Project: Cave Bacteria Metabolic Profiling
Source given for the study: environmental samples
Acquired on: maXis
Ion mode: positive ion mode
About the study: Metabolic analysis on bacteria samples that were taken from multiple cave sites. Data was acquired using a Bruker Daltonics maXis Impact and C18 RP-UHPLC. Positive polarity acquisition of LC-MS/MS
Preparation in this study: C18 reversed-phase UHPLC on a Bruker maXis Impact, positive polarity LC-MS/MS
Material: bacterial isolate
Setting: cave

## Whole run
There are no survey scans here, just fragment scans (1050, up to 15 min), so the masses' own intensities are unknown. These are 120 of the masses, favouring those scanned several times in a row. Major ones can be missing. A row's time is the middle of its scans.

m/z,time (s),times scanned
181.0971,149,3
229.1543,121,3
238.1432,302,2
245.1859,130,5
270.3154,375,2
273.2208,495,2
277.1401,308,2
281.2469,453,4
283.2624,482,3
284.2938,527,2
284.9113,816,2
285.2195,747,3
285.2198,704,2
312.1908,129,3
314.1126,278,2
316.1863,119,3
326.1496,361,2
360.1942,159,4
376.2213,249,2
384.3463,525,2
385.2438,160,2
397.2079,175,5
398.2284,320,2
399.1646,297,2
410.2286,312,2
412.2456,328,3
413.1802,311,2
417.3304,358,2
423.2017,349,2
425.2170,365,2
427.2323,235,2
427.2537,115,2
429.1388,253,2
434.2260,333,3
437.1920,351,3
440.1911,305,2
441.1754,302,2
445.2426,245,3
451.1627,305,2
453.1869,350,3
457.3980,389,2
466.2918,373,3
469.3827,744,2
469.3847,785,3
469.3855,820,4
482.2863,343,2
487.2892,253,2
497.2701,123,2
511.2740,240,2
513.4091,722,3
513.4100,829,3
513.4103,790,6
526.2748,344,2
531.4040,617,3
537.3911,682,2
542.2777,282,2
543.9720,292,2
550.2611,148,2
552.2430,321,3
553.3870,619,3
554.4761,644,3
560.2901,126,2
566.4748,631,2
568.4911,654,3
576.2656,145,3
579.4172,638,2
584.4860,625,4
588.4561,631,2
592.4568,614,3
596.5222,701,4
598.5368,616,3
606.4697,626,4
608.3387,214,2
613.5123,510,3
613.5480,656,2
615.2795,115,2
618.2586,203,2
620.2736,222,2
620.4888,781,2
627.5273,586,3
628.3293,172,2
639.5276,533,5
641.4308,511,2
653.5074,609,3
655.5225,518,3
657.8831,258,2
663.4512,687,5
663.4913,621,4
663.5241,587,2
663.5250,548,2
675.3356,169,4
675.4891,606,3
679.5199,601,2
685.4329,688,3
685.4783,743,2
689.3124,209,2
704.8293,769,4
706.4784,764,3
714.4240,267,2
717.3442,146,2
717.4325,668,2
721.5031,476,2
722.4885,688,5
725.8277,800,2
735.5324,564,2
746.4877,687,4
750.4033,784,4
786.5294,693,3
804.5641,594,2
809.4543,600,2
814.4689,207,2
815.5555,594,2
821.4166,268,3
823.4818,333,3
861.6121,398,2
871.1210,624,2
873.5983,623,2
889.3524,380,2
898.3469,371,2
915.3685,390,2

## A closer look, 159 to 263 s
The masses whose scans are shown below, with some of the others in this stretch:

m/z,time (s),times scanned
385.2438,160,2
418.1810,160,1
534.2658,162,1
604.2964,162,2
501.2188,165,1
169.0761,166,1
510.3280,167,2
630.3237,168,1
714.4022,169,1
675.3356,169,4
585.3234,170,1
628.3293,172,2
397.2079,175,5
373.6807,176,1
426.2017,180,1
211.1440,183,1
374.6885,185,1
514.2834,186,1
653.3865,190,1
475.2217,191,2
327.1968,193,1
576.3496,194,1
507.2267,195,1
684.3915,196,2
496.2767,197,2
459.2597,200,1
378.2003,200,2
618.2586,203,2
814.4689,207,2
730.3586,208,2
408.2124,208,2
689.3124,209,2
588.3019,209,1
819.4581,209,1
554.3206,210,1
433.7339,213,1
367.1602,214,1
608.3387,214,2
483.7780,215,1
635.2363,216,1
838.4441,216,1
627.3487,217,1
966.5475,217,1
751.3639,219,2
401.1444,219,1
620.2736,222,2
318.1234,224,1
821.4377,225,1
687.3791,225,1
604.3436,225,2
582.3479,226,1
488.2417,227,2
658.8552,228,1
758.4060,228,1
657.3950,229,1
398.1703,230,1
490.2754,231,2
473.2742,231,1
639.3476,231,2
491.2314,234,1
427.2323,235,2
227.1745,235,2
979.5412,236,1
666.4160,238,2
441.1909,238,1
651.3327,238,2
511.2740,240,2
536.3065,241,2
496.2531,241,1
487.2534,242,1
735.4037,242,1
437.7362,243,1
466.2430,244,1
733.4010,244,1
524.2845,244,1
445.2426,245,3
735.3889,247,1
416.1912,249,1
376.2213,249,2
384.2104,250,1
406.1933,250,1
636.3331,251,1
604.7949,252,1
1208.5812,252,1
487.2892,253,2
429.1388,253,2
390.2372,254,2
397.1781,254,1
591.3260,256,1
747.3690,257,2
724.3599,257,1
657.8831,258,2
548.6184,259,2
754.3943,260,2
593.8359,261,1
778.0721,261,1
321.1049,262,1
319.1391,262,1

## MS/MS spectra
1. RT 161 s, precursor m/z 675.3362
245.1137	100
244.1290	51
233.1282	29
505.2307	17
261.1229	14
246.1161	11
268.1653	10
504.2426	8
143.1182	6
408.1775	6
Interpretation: C32H47N6O10+; most likely C32H46N6O10 as [M+H]+. No structure assigned. Confidence 0.93.
Peaks:
  268.1653: C13H22N3O3+
  261.1229: C14H17N2O3+
  244.1290: C10H18N3O4+
  233.1282: C13H17N2O2+
  143.1182: C7H15N2O+

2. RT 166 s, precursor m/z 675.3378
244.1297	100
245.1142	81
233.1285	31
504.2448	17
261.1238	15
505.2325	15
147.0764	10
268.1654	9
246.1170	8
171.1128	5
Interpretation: C32H47N6O10+; most likely C32H46N6O10 as [M+H]+. No structure assigned. Confidence 0.91.
Peaks:
  268.1654: C13H22N3O3+
  261.1238: C14H17N2O3+
  244.1297: C10H18N3O4+
  233.1285: C13H17N2O2+
  171.1128: C8H15N2O2+
  147.0764: C5H11N2O3+

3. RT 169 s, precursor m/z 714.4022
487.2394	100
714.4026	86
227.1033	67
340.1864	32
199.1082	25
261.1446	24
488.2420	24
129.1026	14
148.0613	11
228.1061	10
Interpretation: C32H56N7O11+; most likely C32H55N7O11 as [M+H]+. No structure assigned. Confidence 0.97. Likely class: Carboxylic acids and derivatives.
Peaks:
  714.4026: C32H56N7O11+ precursor
  199.1082: C9H15N2O3+
  129.1026: C6H13N2O+

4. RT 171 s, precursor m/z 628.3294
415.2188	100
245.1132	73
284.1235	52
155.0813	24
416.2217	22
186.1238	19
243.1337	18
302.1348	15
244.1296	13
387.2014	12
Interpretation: C27H46N7O10+; most likely C27H45N7O10 as [M+H]+. No structure assigned. Confidence 0.94.
Peaks:
  186.1238: C8H16N3O2+
  155.0813: C7H11N2O2+
Possible structures for C27H45N7O10 [M+H]+ (probability):
  0.08 CCC(C)C(NC(=O)C(CCC(=O)O)NC(=O)CNC(=O)C1CCCN1C(=O)C(NC(=O)C(N)CC(N)=O)C(C)C)C(=O)O (in silico)
  0.03 CC(C)CC(NC(=O)C(CCC(=O)O)NC(=O)CNC(=O)C1CCCN1C(=O)C(NC(=O)C(N)CC(N)=O)C(C)C)C(=O)O (in silico)
  0.89 not listed

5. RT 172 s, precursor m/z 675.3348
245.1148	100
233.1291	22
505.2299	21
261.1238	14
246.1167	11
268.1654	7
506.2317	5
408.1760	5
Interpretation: C32H47N6O10+; most likely C32H46N6O10 as [M+H]+. No structure assigned. Confidence 0.97.
Peaks:
  268.1654: C13H22N3O3+
  261.1238: C14H17N2O3+
  233.1291: C13H17N2O2+

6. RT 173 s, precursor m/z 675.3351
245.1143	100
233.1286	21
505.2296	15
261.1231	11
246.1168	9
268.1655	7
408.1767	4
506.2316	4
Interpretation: C32H47N6O10+; most likely C32H46N6O10 as [M+H]+. No structure assigned. Confidence 0.97.
Peaks:
  268.1655: C13H22N3O3+
  261.1231: C14H17N2O3+
  233.1286: C13H17N2O2+

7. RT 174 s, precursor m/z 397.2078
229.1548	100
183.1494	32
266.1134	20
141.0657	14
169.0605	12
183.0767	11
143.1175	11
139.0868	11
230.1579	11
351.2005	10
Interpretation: C18H29N4O6+; most likely C18H28N4O6 as [M+H]+. No structure assigned. Confidence 0.95. Likely class: Polypeptides.
Peaks:
  351.2005: C17H27N4O4+ (CH2O2 lost)
  266.1134: C12H16N3O4+
  229.1548: C11H21N2O3+
  183.1494: C10H19N2O+
  183.0767: C8H11N2O3+
  169.0605: C7H9N2O3+
  143.1175: C7H15N2O+
  141.0657: C6H9N2O2+
  139.0868: C7H11N2O+
Possible structures for C18H28N4O6 [M+H]+ (probability):
  0.12 CCC(C)C(NC(=O)C1CCCN1C(=O)CNC(=O)C1CCC(=O)N1)C(=O)O (in silico)
  0.06 CC(C)CC(NC(=O)C1CCCN1C(=O)CNC(=O)C1CCC(=O)N1)C(=O)O (in silico)
  0.82 not listed

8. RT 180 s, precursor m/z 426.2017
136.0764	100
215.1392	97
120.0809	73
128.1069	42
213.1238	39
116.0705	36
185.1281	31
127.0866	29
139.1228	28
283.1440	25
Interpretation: Tentatively Phe-Tyr-Pro, NC(Cc1ccccc1)C(=O)NC(Cc1ccc(O)cc1)C(=O)N1CCCC1C(=O)O or a related isomer (C23H27N3O5, [M+H]+). Confidence 0.52.
Peaks:
  283.1440: C17H19N2O2+
  215.1392: C10H19N2O3+
  213.1238: C10H17N2O3+
  185.1281: C9H17N2O2+
  139.1228: C8H15N2+
  136.0764: C8H10NO+
  128.1069: C7H14NO+
  127.0866: C6H11N2O+
  120.0809: C8H10N+
  116.0705: C5H10NO2+
Possible structures for C23H27N3O5 [M+H]+ (probability):
  0.40 Phe-Tyr-Pro, NC(Cc1ccccc1)C(=O)NC(Cc1ccc(O)cc1)C(=O)N1CCCC1C(=O)O
  0.04 Tyr-Phe-Pro, NC(Cc1ccc(O)cc1)C(=O)NC(Cc1ccccc1)C(=O)N1CCCC1C(=O)O
  0.56 not listed

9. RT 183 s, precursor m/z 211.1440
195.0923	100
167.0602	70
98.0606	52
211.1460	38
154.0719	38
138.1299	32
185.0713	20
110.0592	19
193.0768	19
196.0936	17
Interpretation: The ion is C11H19N2O2+. A better scan would help confirm this. Much of the strong signal is not assigned to this ion.

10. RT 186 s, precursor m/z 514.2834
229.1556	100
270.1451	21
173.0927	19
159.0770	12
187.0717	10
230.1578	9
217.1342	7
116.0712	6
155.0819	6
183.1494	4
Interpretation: Best ion formula, uncertain: C23H40N5O8+. Confidence 0.67.
Peaks:
  270.1451: C12H20N3O4+
  229.1556: C11H21N2O3+
  217.1342: C13H17N2O+
  187.0717: C7H11N2O4+
  183.1494: C10H19N2O+
  173.0927: C7H13N2O3+
  159.0770: C6H11N2O3+
  155.0819: C7H11N2O2+
  116.0712: C5H10NO2+

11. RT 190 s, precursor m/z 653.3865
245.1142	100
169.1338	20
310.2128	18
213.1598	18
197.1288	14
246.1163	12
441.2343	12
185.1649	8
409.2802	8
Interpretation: Tentatively CC(C)CC(NC(=O)C(N)C(C)C)C(=O)N1CCCC1C(=O)NC(C(=O)N1CCCC1C(=O)NC(CCC(=O)O)C(=O)O)C(C)C or a related isomer (C31H52N6O9, [M+H]+). Confidence 0.57.
Peaks:
  310.2128: C16H28N3O3+
  213.1598: C11H21N2O2+
  197.1288: C10H17N2O2+
  185.1649: C10H21N2O+
  169.1338: C9H17N2O+

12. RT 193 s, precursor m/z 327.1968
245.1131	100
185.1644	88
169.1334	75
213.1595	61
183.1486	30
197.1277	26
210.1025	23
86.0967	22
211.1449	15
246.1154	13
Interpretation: Small ions: 86.0967 C5H12N+. Possible markers: 86.0967 (leucine or isoleucine immonium).

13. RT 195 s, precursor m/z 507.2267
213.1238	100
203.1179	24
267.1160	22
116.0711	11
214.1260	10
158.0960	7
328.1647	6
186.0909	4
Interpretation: C24H35N4O6S+; most likely C24H34N4O6S as [M+H]+. No structure assigned. Confidence 0.95. Likely class: Polypeptides.
Peaks:
  328.1647: C18H22N3O3+
  213.1238: C10H17N2O3+
  203.1179: C12H15N2O+
  186.0909: C12H12NO+
  158.0960: C11H12N+
  116.0711: C5H10NO2+
Possible structures for C24H34N4O6S [M+H]+ (probability):
  0.15 CS(=O)CCC(N)C(=O)NC(Cc1ccccc1)C(=O)N1CCCC1C(=O)N1CCCC1C(=O)O (in silico)
  0.85 not listed

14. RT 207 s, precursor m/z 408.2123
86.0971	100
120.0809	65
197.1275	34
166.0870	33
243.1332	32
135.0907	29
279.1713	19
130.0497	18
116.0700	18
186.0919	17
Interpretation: C20H30N3O6+; most likely C20H29N3O6 as [M+H]+. No structure assigned. Confidence 1.00. Likely class: Carboxylic acids and derivatives.
Peaks:
  279.1713: C15H23N2O3+
  243.1332: C11H19N2O4+
  197.1275: C10H17N2O2+
  186.0919: C12H12NO+
  166.0870: C9H12NO2+
  135.0907: C8H11N2+
  130.0497: C5H8NO3+
  120.0809: C8H10N+
  116.0700: C5H10NO2+
  86.0971: C5H12N+
Possible structures for C20H29N3O6 [M+H]+ (probability):
  0.19 CC(C)CC(NC(=O)CCC(N)C(=O)O)C(=O)NC(Cc1ccccc1)C(=O)O (in silico)
  0.11 CCC(C)C(NC(=O)CCC(N)C(=O)O)C(=O)NC(Cc1ccccc1)C(=O)O
  0.70 not listed

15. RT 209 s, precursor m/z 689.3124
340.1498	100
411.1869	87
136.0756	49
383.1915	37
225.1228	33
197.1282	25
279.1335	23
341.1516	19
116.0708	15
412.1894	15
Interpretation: C32H45N6O11+; most likely C32H44N6O11 as [M+H]+. No structure assigned. Confidence 0.95. Likely class: Polypeptides.
Peaks:
  225.1228: C11H17N2O3+
  197.1282: C10H17N2O2+
  136.0756: C8H10NO+
  116.0708: C5H10NO2+

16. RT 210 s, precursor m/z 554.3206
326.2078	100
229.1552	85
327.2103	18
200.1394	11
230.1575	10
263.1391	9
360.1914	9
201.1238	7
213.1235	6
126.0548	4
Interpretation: C26H44N5O8+; most likely C26H43N5O8 as [M+H]+. No structure assigned. Confidence 0.91. Likely class: Polypeptides.
Peaks:
  263.1391: C14H19N2O3+
  229.1552: C11H21N2O3+
  213.1235: C10H17N2O3+
  201.1238: C9H17N2O3+
  200.1394: C9H18N3O2+
  126.0548: C6H8NO2+
Possible structures for C26H43N5O8 [M+H]+ (probability):
  0.08 CCC(C)C(NC(=O)C1CCCN1C(=O)C1CCCN1C(=O)C(NC(=O)C(N)CC(=O)O)C(C)CC)C(=O)O (in silico)
  0.03 CCC(C)C(NC(=O)C(N)CC(=O)O)C(=O)N1CCCC1C(=O)N1CCCC1C(=O)NC(CC(C)C)C(=O)O (in silico)
  0.89 not listed

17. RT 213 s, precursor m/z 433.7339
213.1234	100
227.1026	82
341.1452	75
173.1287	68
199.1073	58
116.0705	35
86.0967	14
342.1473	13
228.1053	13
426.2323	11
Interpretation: Small ions: 116.0705 C5H10NO2+, 86.0967 C5H12N+.

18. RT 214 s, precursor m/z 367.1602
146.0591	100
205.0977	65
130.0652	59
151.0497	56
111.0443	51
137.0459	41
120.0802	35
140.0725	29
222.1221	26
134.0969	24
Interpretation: Candidate ion formulas, none certain: C16H23N4O6+, score 0.10. Small ions: 140.0725 C7H10NO2+.

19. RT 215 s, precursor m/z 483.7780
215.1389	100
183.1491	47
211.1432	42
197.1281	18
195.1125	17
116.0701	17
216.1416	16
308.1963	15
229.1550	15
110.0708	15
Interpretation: Small ions: 116.0701 C5H10NO2+.

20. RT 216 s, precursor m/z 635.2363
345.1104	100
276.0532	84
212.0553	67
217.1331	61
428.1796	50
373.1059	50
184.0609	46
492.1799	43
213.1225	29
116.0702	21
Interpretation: C29H39N4O10S+; most likely C29H38N4O10S as [M+H]+. No structure assigned. Confidence 0.90.
Peaks:
  217.1331: C13H17N2O+
  213.1225: C10H17N2O3+
  184.0609: C8H10NO4+
  116.0702: C5H10NO2+

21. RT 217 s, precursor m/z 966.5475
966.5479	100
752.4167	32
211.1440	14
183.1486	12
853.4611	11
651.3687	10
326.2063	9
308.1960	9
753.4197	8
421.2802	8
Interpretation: No confident match or formula.

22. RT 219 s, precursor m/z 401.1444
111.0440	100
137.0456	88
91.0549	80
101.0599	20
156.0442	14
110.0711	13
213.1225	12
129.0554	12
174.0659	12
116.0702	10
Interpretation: Candidate ion formulas, none certain: C19H21N4O6+, score 0.14. Small ions: 116.0702 C5H10NO2+.

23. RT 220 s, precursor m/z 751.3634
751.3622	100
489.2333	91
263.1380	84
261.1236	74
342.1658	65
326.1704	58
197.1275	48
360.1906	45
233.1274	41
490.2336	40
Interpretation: Tentatively CC(C)C(NC(=O)C1CCCN1C(=O)C(N)Cc1ccc(O)cc1)C(=O)NC(CCC(=O)O)C(=O)N1CCCC1C(=O)NC(Cc1ccccc1)C(=O)O or a related isomer (C38H50N6O10, [M+H]+). Confidence 0.51.
Peaks:
  261.1236: C14H17N2O3+
  233.1274: C13H17N2O2+
  197.1275: C10H17N2O2+

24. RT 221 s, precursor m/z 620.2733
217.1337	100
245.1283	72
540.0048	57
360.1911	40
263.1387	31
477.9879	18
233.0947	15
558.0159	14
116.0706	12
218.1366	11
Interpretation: C29H42N5O8S+; most likely C29H41N5O8S as [M+H]+. No structure assigned. Confidence 0.97. Likely class: Polypeptides.
Peaks:
  263.1387: C14H19N2O3+
  245.1283: C14H17N2O2+
  217.1337: C13H17N2O+
  116.0706: C5H10NO2+
Possible structures for C29H41N5O8S [M+H]+ (probability):
  0.23 CSCCC(NC(=O)C(N)CCC(=O)O)C(=O)N1CCCC1C(=O)NC(Cc1ccccc1)C(=O)N1CCCC1C(=O)O (in silico)
  0.77 not listed

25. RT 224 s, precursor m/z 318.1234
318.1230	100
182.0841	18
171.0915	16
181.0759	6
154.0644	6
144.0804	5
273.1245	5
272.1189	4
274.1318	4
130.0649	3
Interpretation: The ion is C19H16N3O2+. Confidence 0.95.
Peaks:
  318.1230: C19H16N3O2+ precursor
  274.1318: C18H16N3+ (CO2 lost)
  272.1189: C18H14N3+ (CH2O2 lost)
  181.0759: C12H9N2+
  171.0915: C11H11N2+
  154.0644: C11H8N+
  144.0804: C10H10N+
  130.0649: C9H8N+

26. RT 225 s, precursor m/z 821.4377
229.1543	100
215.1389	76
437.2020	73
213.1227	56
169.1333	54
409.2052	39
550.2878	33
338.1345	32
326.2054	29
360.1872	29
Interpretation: C38H61N8O12+; most likely C38H60N8O12 as [M+H]+. No structure assigned. A better scan would help confirm this. Confidence 0.86.
Peaks:
  169.1333: C9H17N2O+
Possible structures for C38H60N8O12 [M+H]+ (probability):
  0.16 CC(C)CC(NC(=O)C(NC(=O)C1CCCN1C(=O)C(CCC(=O)O)NC(=O)C1CCC(=O)N1)C(C)C)C(=O)NCC(=O)N1CCCC1C(=O)NC(C(=O)O)C(C)C (in silico)
  0.84 not listed

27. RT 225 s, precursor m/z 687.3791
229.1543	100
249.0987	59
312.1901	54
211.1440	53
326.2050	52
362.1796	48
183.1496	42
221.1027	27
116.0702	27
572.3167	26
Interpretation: C33H51N8O8+; most likely C33H50N8O8 as [M+H]+. No structure assigned. Confidence 0.95. Likely class: Polypeptides.
Peaks:
  183.1496: C10H19N2O+
  116.0702: C5H10NO2+

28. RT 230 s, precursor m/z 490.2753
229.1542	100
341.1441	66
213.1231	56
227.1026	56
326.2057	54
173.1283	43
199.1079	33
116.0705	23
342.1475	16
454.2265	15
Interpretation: Small ions: 116.0705 C5H10NO2+.

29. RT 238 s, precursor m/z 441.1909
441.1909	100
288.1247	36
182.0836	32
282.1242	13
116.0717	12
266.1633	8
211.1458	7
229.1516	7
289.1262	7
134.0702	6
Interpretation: Best ion formula, uncertain: C17H33N2O9S+. The call may need more than this one scan. Confidence 0.59.
Peaks:
  441.1909: C17H33N2O9S+ precursor
  182.0836: C6H16NO3S+
  116.0717: C5H10NO2+

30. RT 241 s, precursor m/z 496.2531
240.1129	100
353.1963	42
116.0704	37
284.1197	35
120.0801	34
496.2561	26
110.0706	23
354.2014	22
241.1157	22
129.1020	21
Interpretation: Small ions: 116.0704 C5H10NO2+.

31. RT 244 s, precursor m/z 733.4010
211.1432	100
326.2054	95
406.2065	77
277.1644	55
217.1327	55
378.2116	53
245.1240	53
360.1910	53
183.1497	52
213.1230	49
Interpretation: Candidate ion formulas, none certain: C37H57N4O11+, score 0.13.

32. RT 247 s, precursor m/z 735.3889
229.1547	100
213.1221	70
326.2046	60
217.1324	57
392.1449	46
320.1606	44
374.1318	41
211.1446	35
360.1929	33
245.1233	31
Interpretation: Unknown.

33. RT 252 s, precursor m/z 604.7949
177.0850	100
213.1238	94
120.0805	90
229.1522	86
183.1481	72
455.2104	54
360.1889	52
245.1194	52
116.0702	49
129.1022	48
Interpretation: Small ions: 116.0702 C5H10NO2+.

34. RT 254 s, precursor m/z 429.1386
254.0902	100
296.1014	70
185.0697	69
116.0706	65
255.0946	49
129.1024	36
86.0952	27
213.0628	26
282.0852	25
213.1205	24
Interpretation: C20H21N4O7+; most likely C20H20N4O7 as [M+H]+. No structure assigned. Confidence 0.88. Likely class: Carboxylic acids and derivatives. A better scan would help confirm this.
Peaks:
  296.1014: C16H14N3O3+
  213.0628: C7H9N4O4+
  185.0697: C11H9N2O+
  129.1024: C6H13N2O+
  116.0706: C5H10NO2+
  86.0952: C5H12N+
Possible structures for C20H20N4O7 [M+H]+ (probability):
  0.17 O=C(O)CCC(NC(=O)C(CO)NC(=O)c1cc2c(cn1)[nH]c1ccccc12)C(=O)O (in silico)
  0.83 not listed

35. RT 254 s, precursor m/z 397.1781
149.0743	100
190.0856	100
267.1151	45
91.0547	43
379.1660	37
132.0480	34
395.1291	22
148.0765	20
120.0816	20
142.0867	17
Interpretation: C19H29N2O5S+; most likely C19H28N2O5S as [M+H]+. No structure assigned. Confidence 0.94.
Peaks:
  379.1660: C19H27N2O4S+ (H2O lost)
  190.0856: C11H12NO2+
  149.0743: C5H13N2OS+
  148.0765: C9H10NO+
  142.0867: C7H12NO2+
  132.0480: C5H10NOS+
  120.0816: C8H10N+
  91.0547: C7H7+
Possible structures for C19H28N2O5S [M+H]+ (probability):
  0.21 CC(C)(CO)C(O)C(=O)NCCC(=O)NCCSC(=O)Cc1ccccc1 (in silico)
  0.79 not listed

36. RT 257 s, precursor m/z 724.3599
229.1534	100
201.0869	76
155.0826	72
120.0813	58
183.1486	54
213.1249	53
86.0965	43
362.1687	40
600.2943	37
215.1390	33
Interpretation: Small ions: 86.0965 C5H12N+. Possible markers: 86.0965 (leucine or isoleucine immonium).

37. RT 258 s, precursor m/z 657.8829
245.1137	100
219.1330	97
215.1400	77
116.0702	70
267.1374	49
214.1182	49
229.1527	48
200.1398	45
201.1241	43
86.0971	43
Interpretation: Small ions: 116.0702 C5H10NO2+, 86.0971 C5H12N+. Possible markers: 86.0971 (leucine or isoleucine immonium).

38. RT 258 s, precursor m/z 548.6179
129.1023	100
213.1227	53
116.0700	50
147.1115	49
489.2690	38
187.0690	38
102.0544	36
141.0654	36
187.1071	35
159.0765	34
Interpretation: Small ions: 147.1115 C6H15N2O2+, 116.0700 C5H10NO2+, 102.0544 C4H8NO2+.

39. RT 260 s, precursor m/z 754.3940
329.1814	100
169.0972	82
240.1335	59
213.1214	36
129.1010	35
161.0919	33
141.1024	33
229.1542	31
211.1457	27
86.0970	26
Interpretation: Small ions: 86.0970 C5H12N+. Possible markers: 86.0970 (leucine or isoleucine immonium).

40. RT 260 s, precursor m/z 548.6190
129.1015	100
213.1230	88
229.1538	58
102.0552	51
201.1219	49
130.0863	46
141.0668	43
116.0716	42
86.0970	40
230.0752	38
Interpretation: Small ions: 116.0716 C5H10NO2+, 102.0552 C4H8NO2+, 86.0970 C5H12N+. Possible markers: 86.0970 (leucine or isoleucine immonium).

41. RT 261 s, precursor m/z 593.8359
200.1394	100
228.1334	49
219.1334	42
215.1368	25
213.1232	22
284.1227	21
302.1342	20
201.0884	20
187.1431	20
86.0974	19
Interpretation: Small ions: 86.0974 C5H12N+. Possible markers: 86.0974 (leucine or isoleucine immonium).

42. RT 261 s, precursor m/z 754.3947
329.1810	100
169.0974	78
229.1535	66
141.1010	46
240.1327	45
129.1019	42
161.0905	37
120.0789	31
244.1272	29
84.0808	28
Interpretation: Small ions: 161.0905 C6H13N2O3+, 84.0808 C5H10N+. Possible markers: 84.0808 (lysine or pipecolate immonium).

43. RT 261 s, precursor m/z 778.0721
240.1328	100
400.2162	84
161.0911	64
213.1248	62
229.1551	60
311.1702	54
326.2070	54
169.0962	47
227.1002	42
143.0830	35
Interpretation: No confident match or formula.

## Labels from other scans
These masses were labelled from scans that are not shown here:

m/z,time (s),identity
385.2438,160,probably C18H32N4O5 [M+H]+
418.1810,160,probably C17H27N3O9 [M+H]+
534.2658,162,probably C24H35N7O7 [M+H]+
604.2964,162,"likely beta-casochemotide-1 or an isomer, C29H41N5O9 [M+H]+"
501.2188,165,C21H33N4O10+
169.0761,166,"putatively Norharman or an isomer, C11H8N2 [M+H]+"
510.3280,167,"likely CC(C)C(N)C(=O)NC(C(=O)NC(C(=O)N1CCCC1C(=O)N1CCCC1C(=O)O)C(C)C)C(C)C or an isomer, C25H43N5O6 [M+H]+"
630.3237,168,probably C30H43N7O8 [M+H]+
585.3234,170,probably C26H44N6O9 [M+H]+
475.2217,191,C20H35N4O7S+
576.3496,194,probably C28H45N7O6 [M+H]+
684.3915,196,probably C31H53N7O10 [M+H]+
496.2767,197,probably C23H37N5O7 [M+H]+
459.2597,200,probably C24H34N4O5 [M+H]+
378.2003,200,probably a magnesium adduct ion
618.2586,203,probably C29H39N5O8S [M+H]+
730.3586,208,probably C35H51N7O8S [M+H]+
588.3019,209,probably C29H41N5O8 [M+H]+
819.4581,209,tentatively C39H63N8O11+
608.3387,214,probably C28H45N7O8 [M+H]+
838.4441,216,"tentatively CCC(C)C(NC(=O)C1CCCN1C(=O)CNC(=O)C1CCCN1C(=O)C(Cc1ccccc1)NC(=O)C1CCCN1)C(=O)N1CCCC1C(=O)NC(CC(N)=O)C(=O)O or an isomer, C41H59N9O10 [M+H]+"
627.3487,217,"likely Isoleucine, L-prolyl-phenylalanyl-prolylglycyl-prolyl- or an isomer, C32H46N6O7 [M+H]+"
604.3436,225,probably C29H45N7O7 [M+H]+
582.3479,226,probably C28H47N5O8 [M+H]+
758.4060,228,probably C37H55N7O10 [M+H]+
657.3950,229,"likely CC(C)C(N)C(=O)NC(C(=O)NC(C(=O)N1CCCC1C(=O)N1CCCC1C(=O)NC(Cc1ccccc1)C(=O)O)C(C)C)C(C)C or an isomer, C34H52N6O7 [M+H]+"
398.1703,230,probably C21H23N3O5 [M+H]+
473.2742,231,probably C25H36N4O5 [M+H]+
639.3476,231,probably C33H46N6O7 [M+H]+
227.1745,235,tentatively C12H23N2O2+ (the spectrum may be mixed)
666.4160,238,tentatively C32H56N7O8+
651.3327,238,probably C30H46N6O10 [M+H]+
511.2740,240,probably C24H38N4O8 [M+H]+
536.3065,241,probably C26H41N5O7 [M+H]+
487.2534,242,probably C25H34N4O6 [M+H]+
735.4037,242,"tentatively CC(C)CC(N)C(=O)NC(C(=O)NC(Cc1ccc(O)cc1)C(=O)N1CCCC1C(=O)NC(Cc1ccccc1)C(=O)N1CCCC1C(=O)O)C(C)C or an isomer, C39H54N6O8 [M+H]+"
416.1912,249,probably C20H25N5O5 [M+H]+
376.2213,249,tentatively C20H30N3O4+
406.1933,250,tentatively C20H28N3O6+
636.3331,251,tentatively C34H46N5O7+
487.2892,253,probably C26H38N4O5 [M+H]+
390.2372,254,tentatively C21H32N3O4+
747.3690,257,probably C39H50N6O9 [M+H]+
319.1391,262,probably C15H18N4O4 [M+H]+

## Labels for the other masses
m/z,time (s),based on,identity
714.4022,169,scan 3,probably C32H55N7O11 [M+H]+
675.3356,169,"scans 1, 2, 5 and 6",probably C32H46N6O10 [M+H]+
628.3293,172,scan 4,probably C27H45N7O10 [M+H]+
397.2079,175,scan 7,probably C18H28N4O6 [M+H]+
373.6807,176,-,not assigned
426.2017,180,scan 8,"tentatively Phe-Tyr-Pro or an isomer, C23H27N3O5 [M+H]+"
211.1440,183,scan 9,probably C11H19N2O2+ (the spectrum may be mixed)
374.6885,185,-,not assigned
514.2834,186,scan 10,tentatively C23H40N5O8+
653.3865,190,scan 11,"tentatively CC(C)CC(NC(=O)C(N)C(C)C)C(=O)N1CCCC1C(=O)NC(C(=O)N1CCCC1C(=O)NC(CCC(=O)O)C(=O)O)C(C)C or an isomer, C31H52N6O9 [M+H]+"
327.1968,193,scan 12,not assigned
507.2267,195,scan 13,probably C24H34N4O6S [M+H]+
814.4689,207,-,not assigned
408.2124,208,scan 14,probably C20H29N3O6 [M+H]+
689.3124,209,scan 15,probably C32H44N6O11 [M+H]+
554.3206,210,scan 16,probably C26H43N5O8 [M+H]+
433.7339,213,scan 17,not assigned
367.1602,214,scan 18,not assigned
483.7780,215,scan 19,not assigned
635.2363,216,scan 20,probably C29H38N4O10S [M+H]+
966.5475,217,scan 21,not assigned
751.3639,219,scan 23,"tentatively CC(C)C(NC(=O)C1CCCN1C(=O)C(N)Cc1ccc(O)cc1)C(=O)NC(CCC(=O)O)C(=O)N1CCCC1C(=O)NC(Cc1ccccc1)C(=O)O or an isomer, C38H50N6O10 [M+H]+"
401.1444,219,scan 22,not assigned
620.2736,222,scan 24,probably C29H41N5O8S [M+H]+
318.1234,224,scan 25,C19H16N3O2+
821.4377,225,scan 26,probably C38H60N8O12 [M+H]+
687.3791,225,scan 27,probably C33H50N8O8 [M+H]+
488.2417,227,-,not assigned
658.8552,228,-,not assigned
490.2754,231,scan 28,not assigned
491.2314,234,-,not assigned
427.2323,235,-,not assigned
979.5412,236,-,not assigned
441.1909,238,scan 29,tentatively C17H33N2O9S+
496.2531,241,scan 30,not assigned
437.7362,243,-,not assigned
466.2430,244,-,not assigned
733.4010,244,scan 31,not assigned
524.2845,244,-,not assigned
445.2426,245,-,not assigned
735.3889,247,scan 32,not assigned
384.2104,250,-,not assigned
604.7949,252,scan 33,not assigned
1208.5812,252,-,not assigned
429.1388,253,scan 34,probably C20H20N4O7 [M+H]+
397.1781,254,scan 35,probably C19H28N2O5S [M+H]+
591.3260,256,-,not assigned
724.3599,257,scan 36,not assigned
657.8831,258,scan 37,not assigned
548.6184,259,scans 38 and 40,not assigned
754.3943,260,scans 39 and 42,not assigned
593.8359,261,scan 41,not assigned
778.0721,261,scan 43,not assigned
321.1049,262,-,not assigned